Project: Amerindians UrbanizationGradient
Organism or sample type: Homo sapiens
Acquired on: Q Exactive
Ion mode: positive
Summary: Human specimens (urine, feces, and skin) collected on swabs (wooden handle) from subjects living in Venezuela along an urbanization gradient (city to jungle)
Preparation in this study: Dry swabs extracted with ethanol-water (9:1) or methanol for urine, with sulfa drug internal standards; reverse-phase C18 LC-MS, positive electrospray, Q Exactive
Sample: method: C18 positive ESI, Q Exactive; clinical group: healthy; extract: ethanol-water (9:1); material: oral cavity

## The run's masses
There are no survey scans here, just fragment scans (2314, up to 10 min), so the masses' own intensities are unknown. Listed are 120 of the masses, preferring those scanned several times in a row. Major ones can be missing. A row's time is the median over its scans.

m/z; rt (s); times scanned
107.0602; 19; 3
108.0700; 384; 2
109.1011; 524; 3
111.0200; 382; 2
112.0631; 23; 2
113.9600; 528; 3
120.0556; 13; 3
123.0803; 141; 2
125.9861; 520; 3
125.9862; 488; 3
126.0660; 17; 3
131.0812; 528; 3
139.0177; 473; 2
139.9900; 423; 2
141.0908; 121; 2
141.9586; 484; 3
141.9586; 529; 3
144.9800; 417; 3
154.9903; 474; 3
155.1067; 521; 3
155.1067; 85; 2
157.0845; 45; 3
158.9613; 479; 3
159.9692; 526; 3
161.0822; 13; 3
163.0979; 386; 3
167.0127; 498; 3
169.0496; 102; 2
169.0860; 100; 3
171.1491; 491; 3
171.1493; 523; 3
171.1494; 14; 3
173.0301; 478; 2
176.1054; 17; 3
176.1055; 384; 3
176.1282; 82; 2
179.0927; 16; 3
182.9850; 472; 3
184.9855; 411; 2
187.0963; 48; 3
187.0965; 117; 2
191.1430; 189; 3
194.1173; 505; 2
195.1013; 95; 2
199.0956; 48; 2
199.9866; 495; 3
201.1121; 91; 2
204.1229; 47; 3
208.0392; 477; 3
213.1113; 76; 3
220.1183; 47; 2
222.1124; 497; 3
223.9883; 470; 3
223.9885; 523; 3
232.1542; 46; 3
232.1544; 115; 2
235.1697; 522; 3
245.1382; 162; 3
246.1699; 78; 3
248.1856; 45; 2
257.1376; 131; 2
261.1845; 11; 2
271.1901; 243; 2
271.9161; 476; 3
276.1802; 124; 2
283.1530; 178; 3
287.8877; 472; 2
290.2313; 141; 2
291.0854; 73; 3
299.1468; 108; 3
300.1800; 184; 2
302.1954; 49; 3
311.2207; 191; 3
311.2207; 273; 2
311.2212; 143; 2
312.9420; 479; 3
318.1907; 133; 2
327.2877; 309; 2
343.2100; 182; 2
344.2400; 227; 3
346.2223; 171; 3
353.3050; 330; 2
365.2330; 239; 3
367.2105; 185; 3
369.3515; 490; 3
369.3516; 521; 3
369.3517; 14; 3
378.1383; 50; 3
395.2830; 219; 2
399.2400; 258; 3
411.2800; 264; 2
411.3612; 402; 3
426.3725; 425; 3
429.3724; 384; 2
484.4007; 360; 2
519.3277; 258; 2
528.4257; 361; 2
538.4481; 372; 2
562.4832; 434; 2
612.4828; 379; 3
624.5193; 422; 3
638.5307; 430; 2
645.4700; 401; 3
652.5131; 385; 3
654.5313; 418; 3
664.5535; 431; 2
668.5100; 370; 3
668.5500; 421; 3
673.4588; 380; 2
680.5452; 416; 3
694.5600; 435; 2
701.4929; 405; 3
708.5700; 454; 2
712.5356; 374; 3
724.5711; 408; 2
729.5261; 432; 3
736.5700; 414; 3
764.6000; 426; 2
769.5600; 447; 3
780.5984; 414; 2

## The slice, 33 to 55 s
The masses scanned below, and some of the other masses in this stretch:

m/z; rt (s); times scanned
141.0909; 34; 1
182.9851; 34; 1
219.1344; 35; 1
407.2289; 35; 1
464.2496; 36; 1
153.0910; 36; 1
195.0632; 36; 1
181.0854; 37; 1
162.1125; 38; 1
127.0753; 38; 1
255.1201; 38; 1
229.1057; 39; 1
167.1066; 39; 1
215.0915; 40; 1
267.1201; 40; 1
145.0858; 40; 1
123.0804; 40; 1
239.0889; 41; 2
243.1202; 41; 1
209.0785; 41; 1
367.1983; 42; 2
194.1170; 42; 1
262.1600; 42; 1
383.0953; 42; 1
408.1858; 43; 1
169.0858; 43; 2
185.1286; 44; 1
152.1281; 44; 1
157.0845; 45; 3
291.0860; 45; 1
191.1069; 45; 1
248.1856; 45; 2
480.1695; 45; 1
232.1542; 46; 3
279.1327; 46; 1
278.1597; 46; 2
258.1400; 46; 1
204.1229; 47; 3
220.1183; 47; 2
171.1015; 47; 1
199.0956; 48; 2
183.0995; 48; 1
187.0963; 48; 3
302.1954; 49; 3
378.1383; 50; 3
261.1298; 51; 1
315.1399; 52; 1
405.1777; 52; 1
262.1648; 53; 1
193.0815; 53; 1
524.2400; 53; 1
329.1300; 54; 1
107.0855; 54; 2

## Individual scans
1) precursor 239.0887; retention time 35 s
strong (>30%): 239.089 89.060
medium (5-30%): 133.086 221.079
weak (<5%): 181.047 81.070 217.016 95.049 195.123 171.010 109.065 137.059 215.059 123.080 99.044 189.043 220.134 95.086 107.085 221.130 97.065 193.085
Likely formula C10H16O5 ([M+Na]+, ion C10H16NaO5+). This scan alone may not settle the call.
Peak formulas, by exact mass:
  81.070 C6H9+ loss of C4H7NaO5
  89.060 C4H9O2+ loss of C6H7NaO3
  95.049 C6H7O+ loss of C4H9NaO4
  95.086 C7H11+ loss of C3H5NaO5
  97.065 C6H9O+ loss of C4H7NaO4
  99.044 C5H7O2+ loss of C5H9NaO3
  107.085 C8H11+ loss of C2H5NaO5
  109.065 C7H9O+ loss of C3H7NaO4
  137.059 C8H9O2+
  181.047 C7H10NaO4+ loss of C3H6O
  221.079 C10H14NaO4+ loss of H2O
  239.089 precursor

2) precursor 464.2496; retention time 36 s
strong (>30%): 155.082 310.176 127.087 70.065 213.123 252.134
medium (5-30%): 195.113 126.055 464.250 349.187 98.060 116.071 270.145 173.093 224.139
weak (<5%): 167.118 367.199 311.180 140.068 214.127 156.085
Likely NCC(=O)N1CCCC1C(=O)N1CCCC1C(=O)N1CCCC1C(=O)N1CCCC1C(=O)O or a close isomer (C22H33N5O6, [M+H]+). Class: Polypeptides.
Peak formulas, by exact mass:
  70.065 C4H8N+
  98.060 C5H8NO+
  116.071 C5H10NO2+
  126.055 C6H8NO2+
  127.087 C6H11N2O+
  155.082 C7H11N2O2+
  167.118 C9H15N2O+
  173.093 C7H13N2O3+
  195.113 C10H15N2O2+
  213.123 C10H17N2O3+
  224.139 C11H18N3O2+
  252.134 C12H18N3O3+
  270.145 C12H20N3O4+ loss of C10H14N2O2
  310.176 C15H24N3O4+ loss of C7H10N2O2
  349.187 C17H25N4O4+ loss of C5H9NO2
  464.250 precursor

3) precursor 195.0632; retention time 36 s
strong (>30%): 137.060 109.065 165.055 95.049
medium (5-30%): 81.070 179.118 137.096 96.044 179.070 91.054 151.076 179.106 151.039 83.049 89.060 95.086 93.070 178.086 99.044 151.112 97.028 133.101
Tentative composition C8H12NaO4+.
Peak formulas, by exact mass:
  81.070 C6H9+ loss of C2H3NaO4
  83.049 C5H7O+ loss of C3H5NaO3
  89.060 C4H9O2+ loss of C4H3NaO2
  91.054 C7H7+
  93.070 C7H9+ loss of CH3NaO4
  95.049 C6H7O+ loss of C2H5NaO3
  97.028 C5H5O2+ loss of C3H7NaO2
  99.044 C5H7O2+ loss of C3H5NaO2
  109.065 C7H9O+ loss of CH3NaO3
  137.060 C8H9O2+
Ranked candidates for C8H12O4 [M+Na]+:
  0.08 1,4-Cyclohexanedicarboxylic acid, O=C(O)C1CCC(C(=O)O)CC1
  0.05 3,4-dihydroxy-5-methylcyclohexene-1-carboxylic acid, CC1CC(C(=O)O)=CC(O)C1O
  0.87 not listed

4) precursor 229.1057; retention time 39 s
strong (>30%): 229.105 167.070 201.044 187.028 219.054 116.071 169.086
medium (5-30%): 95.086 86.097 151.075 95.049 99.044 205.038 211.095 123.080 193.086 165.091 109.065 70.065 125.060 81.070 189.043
Mass differences fit H2O to 211.095, 2 H2O to 193.086. Small ions: 125.060 C7H9O2+, 109.065 C7H9O+, 95.086 C7H11+, 95.049 C6H7O+, 86.097 C5H12N+, 81.070 C6H9+, 70.065 C4H8N+. Possible markers: 86.097 (leucine or isoleucine immonium), 70.065 (proline immonium).

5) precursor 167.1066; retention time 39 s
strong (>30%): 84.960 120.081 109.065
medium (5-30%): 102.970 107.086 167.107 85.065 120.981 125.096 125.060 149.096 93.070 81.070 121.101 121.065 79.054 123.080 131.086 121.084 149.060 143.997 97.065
Mass differences fit C3H6 to 125.060, C2H4O2 to 107.086. Small ions: 120.081 C8H10N+, 107.086 C8H11+, 97.065 C6H9O+, 93.070 C7H9+, 85.065 C5H9O+, 81.070 C6H9+, 79.054 C6H7+. Possible markers: 120.081 (phenylalanine immonium).

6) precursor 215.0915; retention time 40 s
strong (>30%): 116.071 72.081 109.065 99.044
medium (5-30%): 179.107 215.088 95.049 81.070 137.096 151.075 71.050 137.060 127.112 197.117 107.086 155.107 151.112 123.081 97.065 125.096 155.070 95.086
Mass differences fit C2H4O2 to 155.070, CH2O2 + H2O to 151.075. Small ions: 155.070 C8H11O3+, 109.065 C7H9O+, 107.086 C8H11+, 99.044 C5H7O2+, 97.065 C6H9O+, 95.086 C7H11+, 81.070 C6H9+, 72.081 C4H10N+, 71.050 C4H7O+.

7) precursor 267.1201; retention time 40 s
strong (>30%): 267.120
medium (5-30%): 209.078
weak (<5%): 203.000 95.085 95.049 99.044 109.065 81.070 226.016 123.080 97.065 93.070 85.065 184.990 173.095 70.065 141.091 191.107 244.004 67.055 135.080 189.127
Tentative composition C12H20NaO5+.
Peak formulas, by exact mass:
  67.055 C5H7+
  81.070 C6H9+ loss of C6H11NaO5
  85.065 C5H9O+ loss of C7H11NaO4
  93.070 C7H9+ loss of C5H11NaO5
  95.049 C6H7O+ loss of C6H13NaO4
  95.085 C7H11+ loss of C5H9NaO5
  97.065 C6H9O+ loss of C6H11NaO4
  99.044 C5H7O2+ loss of C7H13NaO3
  109.065 C7H9O+ loss of C5H11NaO4
  141.091 C8H13O2+ loss of C4H7NaO3
  173.095 C12H13O+
  191.107 C12H15O2+
  209.078 C9H14NaO4+ loss of C3H6O
  267.120 precursor
Ranked candidates for C12H20O5 [M+Na]+:
  0.14 diethyl 2-butyl-3-oxobutanedioate, CCCCC(C(=O)OCC)C(=O)C(=O)OCC
  0.86 not listed

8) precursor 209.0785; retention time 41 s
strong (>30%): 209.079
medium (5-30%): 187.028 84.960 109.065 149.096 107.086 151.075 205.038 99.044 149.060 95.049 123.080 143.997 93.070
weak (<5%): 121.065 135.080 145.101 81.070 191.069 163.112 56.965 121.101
Likely formula C9H14O4 ([M+Na]+, ion C9H14NaO4+). Another ion of the same compound would help confirm this.
Peak formulas, by exact mass:
  81.070 C6H9+ loss of C3H5NaO4
  93.070 C7H9+ loss of C2H5NaO4
  95.049 C6H7O+ loss of C3H7NaO3
  99.044 C5H7O2+ loss of C4H7NaO2
  107.086 C8H11+ loss of CH3NaO4
  109.065 C7H9O+ loss of C2H5NaO3
  121.065 C8H9O+
  149.060 C9H9O2+
  151.075 C9H11O2+
  209.079 precursor

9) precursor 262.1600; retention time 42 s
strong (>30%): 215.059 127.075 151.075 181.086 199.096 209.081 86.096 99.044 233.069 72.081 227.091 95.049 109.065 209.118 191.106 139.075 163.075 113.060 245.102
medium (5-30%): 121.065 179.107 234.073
Small ions: 113.060 C6H9O2+, 99.044 C5H7O2+, 86.096 C5H12N+, 72.081 C4H10N+. Possible markers: 86.096 (leucine or isoleucine immonium).

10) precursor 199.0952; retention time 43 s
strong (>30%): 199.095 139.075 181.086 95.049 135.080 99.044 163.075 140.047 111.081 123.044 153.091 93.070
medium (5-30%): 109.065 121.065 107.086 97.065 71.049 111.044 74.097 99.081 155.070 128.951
Mass differences fit H2O to 181.086, C2H4O2 to 139.075. Small ions: 155.070 C8H11O3+, 111.081 C7H11O+, 111.044 C6H7O2+, 109.065 C7H9O+, 107.086 C8H11+, 99.081 C6H11O+, 99.044 C5H7O2+, 97.065 C6H9O+, 95.049 C6H7O+, 93.070 C7H9+, 71.049 C4H7O+.

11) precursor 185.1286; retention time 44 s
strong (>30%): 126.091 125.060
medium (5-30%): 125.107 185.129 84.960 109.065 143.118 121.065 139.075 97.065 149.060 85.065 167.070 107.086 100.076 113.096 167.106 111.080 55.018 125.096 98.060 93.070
Likely formula C9H16N2O2 ([M+H]+, ion C9H17N2O2+).
Peak formulas, by exact mass:
  55.018 C3H3O+ loss of C6H14N2O
  85.065 C5H9O+ loss of C4H8N2O
  93.070 C7H9+ loss of C2H8N2O2
  97.065 C6H9O+ loss of C3H8N2O
  98.060 C5H8NO+ loss of C4H9NO
  100.076 C5H10NO+ loss of C4H7NO
  107.086 C8H11+ loss of CH6N2O2
  109.065 C7H9O+ loss of C2H8N2O
  111.080 C7H11O+ loss of C2H6N2O
  113.096 C7H13O+ loss of C2H4N2O
  121.065 C8H9O+
  125.060 C7H9O2+ loss of C2H8N2
  126.091 C7H12NO+ loss of C2H5NO
  139.075 C8H11O2+ loss of CH6N2
  143.118 C7H15N2O+ loss of C2H2O
  185.129 precursor
Ranked candidates for C9H16N2O2 [M+H]+:
  0.34 N-[3-(2-oxopyrrolidin-1-yl)propyl]acetamide, CC(=O)NCCCN1CCCC1=O
  0.66 not listed

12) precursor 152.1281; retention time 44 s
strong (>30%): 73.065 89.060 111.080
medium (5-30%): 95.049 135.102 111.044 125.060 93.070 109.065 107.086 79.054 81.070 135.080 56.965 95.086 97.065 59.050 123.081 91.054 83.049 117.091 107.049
Tentatively 2-(2-Ethoxyethoxy)ethanol, CCOCCOCCO (C6H14O3, [M+NH4]+).

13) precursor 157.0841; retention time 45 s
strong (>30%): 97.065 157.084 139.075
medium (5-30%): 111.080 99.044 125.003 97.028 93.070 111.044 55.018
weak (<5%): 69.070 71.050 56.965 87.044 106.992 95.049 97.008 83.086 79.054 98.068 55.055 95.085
Tentative composition C6H14NaO3+. This scan alone may not settle the call.
Peak formulas, by exact mass:
  55.018 C3H3O+
  69.070 C5H9+
  71.050 C4H7O+
  97.065 C6H9O+
  157.084 precursor

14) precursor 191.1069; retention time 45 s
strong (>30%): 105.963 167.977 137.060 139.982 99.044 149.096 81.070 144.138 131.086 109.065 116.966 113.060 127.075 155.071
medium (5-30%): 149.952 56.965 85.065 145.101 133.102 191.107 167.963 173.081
Ion formula C12H15O2+; adduct and structure open. This scan alone may not settle the call.
Peak formulas, by exact mass:
  81.070 C6H9+ loss of C6H6O2
  85.065 C5H9O+ loss of C7H6O
  99.044 C5H7O2+ loss of C7H8
  109.065 C7H9O+ loss of C5H6O
  113.060 C6H9O2+ loss of C6H6
  127.075 C7H11O2+ loss of C5H4
  131.086 C10H11+ loss of C2H4O2
  137.060 C8H9O2+ loss of C4H6
  145.101 C11H13+ loss of CH2O2
  191.107 precursor

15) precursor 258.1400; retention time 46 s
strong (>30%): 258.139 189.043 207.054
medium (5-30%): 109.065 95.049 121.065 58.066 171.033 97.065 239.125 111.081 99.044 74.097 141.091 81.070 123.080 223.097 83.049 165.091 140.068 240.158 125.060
Small ions: 58.066 C3H8N+.

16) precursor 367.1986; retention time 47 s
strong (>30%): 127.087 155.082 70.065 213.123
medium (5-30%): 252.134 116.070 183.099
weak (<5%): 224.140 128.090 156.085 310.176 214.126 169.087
Tentatively NCC(=O)N1CCCC1C(=O)N1CCCC1C(=O)N1CCCC1C(=O)O or a related isomer (C17H26N4O5, [M+H]+). Class: Polypeptides.
Peak formulas, by exact mass:
  70.065 C4H8N+
  116.070 C5H10NO2+
  127.087 C6H11N2O+
  155.082 C7H11N2O2+
  213.123 C10H17N2O3+ loss of C7H10N2O2
  252.134 C12H18N3O3+ loss of C5H9NO2

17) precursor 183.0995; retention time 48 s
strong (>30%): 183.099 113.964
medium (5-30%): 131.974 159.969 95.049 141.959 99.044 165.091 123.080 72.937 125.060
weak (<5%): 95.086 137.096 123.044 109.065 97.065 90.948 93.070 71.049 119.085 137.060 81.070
Tentative composition C6H11N6O+. This scan alone may not settle the call.

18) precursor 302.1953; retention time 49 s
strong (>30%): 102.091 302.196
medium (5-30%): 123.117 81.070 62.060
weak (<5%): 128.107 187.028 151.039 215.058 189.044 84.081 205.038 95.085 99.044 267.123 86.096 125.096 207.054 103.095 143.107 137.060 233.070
Tentatively CC1(C)CC(OC(=O)CCC(=O)O)CC(C)(C)N1CCO (C15H27NO5, [M+H]+).
Peak formulas, by exact mass:
  62.060 C2H8NO+
  81.070 C6H9+
  102.091 C5H12NO+
  123.117 C9H15+ loss of C6H13NO5
  128.107 C7H14NO+ loss of C8H14O4
  302.196 precursor
Ranked candidates for C15H27NO5 [M+H]+:
  0.69 CC1(C)CC(OC(=O)CCC(=O)O)CC(C)(C)N1CCO
  0.31 not listed

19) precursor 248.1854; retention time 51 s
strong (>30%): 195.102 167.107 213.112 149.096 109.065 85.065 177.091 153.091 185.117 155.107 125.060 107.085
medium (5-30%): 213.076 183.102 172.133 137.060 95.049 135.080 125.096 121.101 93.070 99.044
Ion formula C12H26NO4+; adduct and structure open.
Peak formulas, by exact mass:
  85.065 C5H9O+ loss of C7H17NO3
  93.070 C7H9+
  95.049 C6H7O+
  99.044 C5H7O2+
  107.085 C8H11+
  109.065 C7H9O+
  125.060 C7H9O2+
  155.107 C9H15O2+
  167.107 C10H15O2+
  172.133 C9H18NO2+ loss of C3H8O2
  185.117 C10H17O3+

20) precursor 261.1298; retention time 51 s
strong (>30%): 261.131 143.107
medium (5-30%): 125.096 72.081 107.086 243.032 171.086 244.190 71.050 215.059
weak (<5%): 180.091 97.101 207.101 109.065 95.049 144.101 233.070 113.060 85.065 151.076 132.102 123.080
Small ions: 109.065 C7H9O+, 107.086 C8H11+, 97.101 C7H13+, 85.065 C5H9O+, 71.050 C4H7O+.

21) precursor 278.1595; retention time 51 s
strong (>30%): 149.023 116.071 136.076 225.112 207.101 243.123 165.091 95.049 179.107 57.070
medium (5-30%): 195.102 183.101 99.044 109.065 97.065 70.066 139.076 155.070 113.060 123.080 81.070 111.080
Tentative composition C12H24NO6+.
Peak formulas, by exact mass:
  57.070 C4H9+
  81.070 C6H9+ loss of C6H15NO6
  95.049 C6H7O+
  97.065 C6H9O+ loss of C6H15NO5
  99.044 C5H7O2+ loss of C7H17NO4
  109.065 C7H9O+
  111.080 C7H11O+ loss of C5H13NO5
  113.060 C6H9O2+ loss of C6H15NO4
  139.076 C8H11O2+
  149.023 C8H5O3+
  165.091 C10H13O2+
  179.107 C11H15O2+
  183.101 C10H15O3+
  195.102 C11H15O3+
  207.101 C12H15O3+
  225.112 C12H17O4+ loss of 2 H2O + NH3
  243.123 C12H19O5+ loss of H2O + NH3

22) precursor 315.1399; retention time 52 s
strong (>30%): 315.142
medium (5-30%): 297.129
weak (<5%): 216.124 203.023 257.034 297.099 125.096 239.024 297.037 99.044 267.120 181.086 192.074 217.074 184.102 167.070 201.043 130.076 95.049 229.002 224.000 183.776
Candidate ion formulas, none certain: C10H23N2O9+, score 0.16. Mass differences fit H2O to 297.129. Small ions: 95.049 C6H7O+.

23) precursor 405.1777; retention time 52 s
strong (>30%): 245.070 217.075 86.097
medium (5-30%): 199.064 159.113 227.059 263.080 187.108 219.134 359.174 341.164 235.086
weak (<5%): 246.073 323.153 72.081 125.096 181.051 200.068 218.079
Candidate ion formulas, none certain: C22H26N2NaO4+, score 0.15. Small ions: 159.113 C7H15N2O2+, 86.097 C5H12N+. Possible markers: 86.097 (leucine or isoleucine immonium).

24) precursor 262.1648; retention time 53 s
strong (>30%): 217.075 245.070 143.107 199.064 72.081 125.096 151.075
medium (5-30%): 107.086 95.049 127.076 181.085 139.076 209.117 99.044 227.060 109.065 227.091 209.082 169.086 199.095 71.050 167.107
Ion formula C12H24NO5+; adduct and structure open.
Peak formulas, by exact mass:
  71.050 C4H7O+ loss of C8H17NO4
  95.049 C6H7O+
  99.044 C5H7O2+ loss of C7H17NO3
  107.086 C8H11+
  109.065 C7H9O+
  127.076 C7H11O2+ loss of C5H13NO3
  139.076 C8H11O2+
  143.107 C8H15O2+ loss of C4H9NO3
  151.075 C9H11O2+
  167.107 C10H15O2+
  169.086 C9H13O3+
  181.085 C10H13O3+
  209.117 C12H17O3+ loss of 2 H2O + NH3

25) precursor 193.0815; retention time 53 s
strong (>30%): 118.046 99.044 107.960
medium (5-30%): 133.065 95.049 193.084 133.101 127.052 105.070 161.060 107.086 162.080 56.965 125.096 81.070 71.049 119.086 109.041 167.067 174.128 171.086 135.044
Small ions: 107.086 C8H11+, 81.070 C6H9+.

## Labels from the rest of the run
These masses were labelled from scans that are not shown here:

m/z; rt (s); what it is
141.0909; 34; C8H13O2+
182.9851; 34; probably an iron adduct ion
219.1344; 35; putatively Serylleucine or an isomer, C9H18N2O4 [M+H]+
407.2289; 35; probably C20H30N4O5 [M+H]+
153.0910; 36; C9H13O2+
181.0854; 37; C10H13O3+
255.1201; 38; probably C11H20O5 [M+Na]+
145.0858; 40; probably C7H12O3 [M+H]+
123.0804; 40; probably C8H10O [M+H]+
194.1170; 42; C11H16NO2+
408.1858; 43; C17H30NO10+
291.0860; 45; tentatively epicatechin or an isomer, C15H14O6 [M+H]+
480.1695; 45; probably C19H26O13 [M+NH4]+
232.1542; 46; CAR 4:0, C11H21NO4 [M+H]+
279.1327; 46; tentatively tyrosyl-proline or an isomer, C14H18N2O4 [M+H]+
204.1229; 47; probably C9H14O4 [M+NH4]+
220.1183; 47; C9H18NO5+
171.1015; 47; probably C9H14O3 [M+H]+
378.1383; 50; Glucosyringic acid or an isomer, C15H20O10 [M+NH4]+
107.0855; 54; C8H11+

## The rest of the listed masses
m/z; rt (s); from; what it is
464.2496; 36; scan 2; likely NCC(=O)N1CCCC1C(=O)N1CCCC1C(=O)N1CCCC1C(=O)N1CCCC1C(=O)O or an isomer, C22H33N5O6 [M+H]+
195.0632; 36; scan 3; tentatively C8H12NaO4+
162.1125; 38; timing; probably [M+NH4]+ of the molecule that gives 145.0858 (C7H12O3)
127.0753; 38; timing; probably [M+H-H2O]+ of the molecule that gives 145.0858 (C7H12O3)
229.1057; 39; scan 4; unknown
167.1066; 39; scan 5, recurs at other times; unknown (perhaps background, or a peak's tail)
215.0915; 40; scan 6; unknown
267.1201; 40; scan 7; tentatively C12H20NaO5+
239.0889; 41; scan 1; probably C10H16O5 [M+Na]+
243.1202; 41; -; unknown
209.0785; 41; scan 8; probably C9H14O4 [M+Na]+
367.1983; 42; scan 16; tentatively NCC(=O)N1CCCC1C(=O)N1CCCC1C(=O)N1CCCC1C(=O)O or an isomer, C17H26N4O5 [M+H]+
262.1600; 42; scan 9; unknown
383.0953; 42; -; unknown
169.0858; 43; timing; probably [M+H-H2O]+ of the molecule that gives 204.1229 (C9H14O4)
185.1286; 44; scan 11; probably C9H16N2O2 [M+H]+
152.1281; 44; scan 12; tentatively 2-(2-Ethoxyethoxy)ethanol, C6H14O3 [M+NH4]+, usually a lab contaminant
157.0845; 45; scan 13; tentatively C6H14NaO3+
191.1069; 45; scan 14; probably C12H15O2+
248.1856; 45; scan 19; C12H26NO4+
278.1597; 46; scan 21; tentatively C12H24NO6+
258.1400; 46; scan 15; unknown
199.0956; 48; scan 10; unknown
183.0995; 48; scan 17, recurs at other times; tentatively C6H11N6O+ (perhaps background, or a peak's tail)
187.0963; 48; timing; probably [M+H]+ of the molecule that gives 204.1229 (C9H14O4)
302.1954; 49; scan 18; tentatively CC1(C)CC(OC(=O)CCC(=O)O)CC(C)(C)N1CCO, C15H27NO5 [M+H]+, usually a lab contaminant
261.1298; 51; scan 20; unknown
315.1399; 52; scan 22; unknown
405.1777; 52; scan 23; unknown
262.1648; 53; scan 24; C12H24NO5+
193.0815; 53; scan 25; unknown
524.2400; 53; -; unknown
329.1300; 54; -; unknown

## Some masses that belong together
- At 40 s, 3 masses probably come from one molecule, C7H12O3: 145.0858 [M+H]+, 162.1125 [M+NH4]+ and 127.0753 [M+H-H2O]+.
- At 47 s, 3 masses probably come from one molecule, C9H14O4: 204.1229 [M+NH4]+, 187.0963 [M+H]+ and 169.0858 [M+H-H2O]+.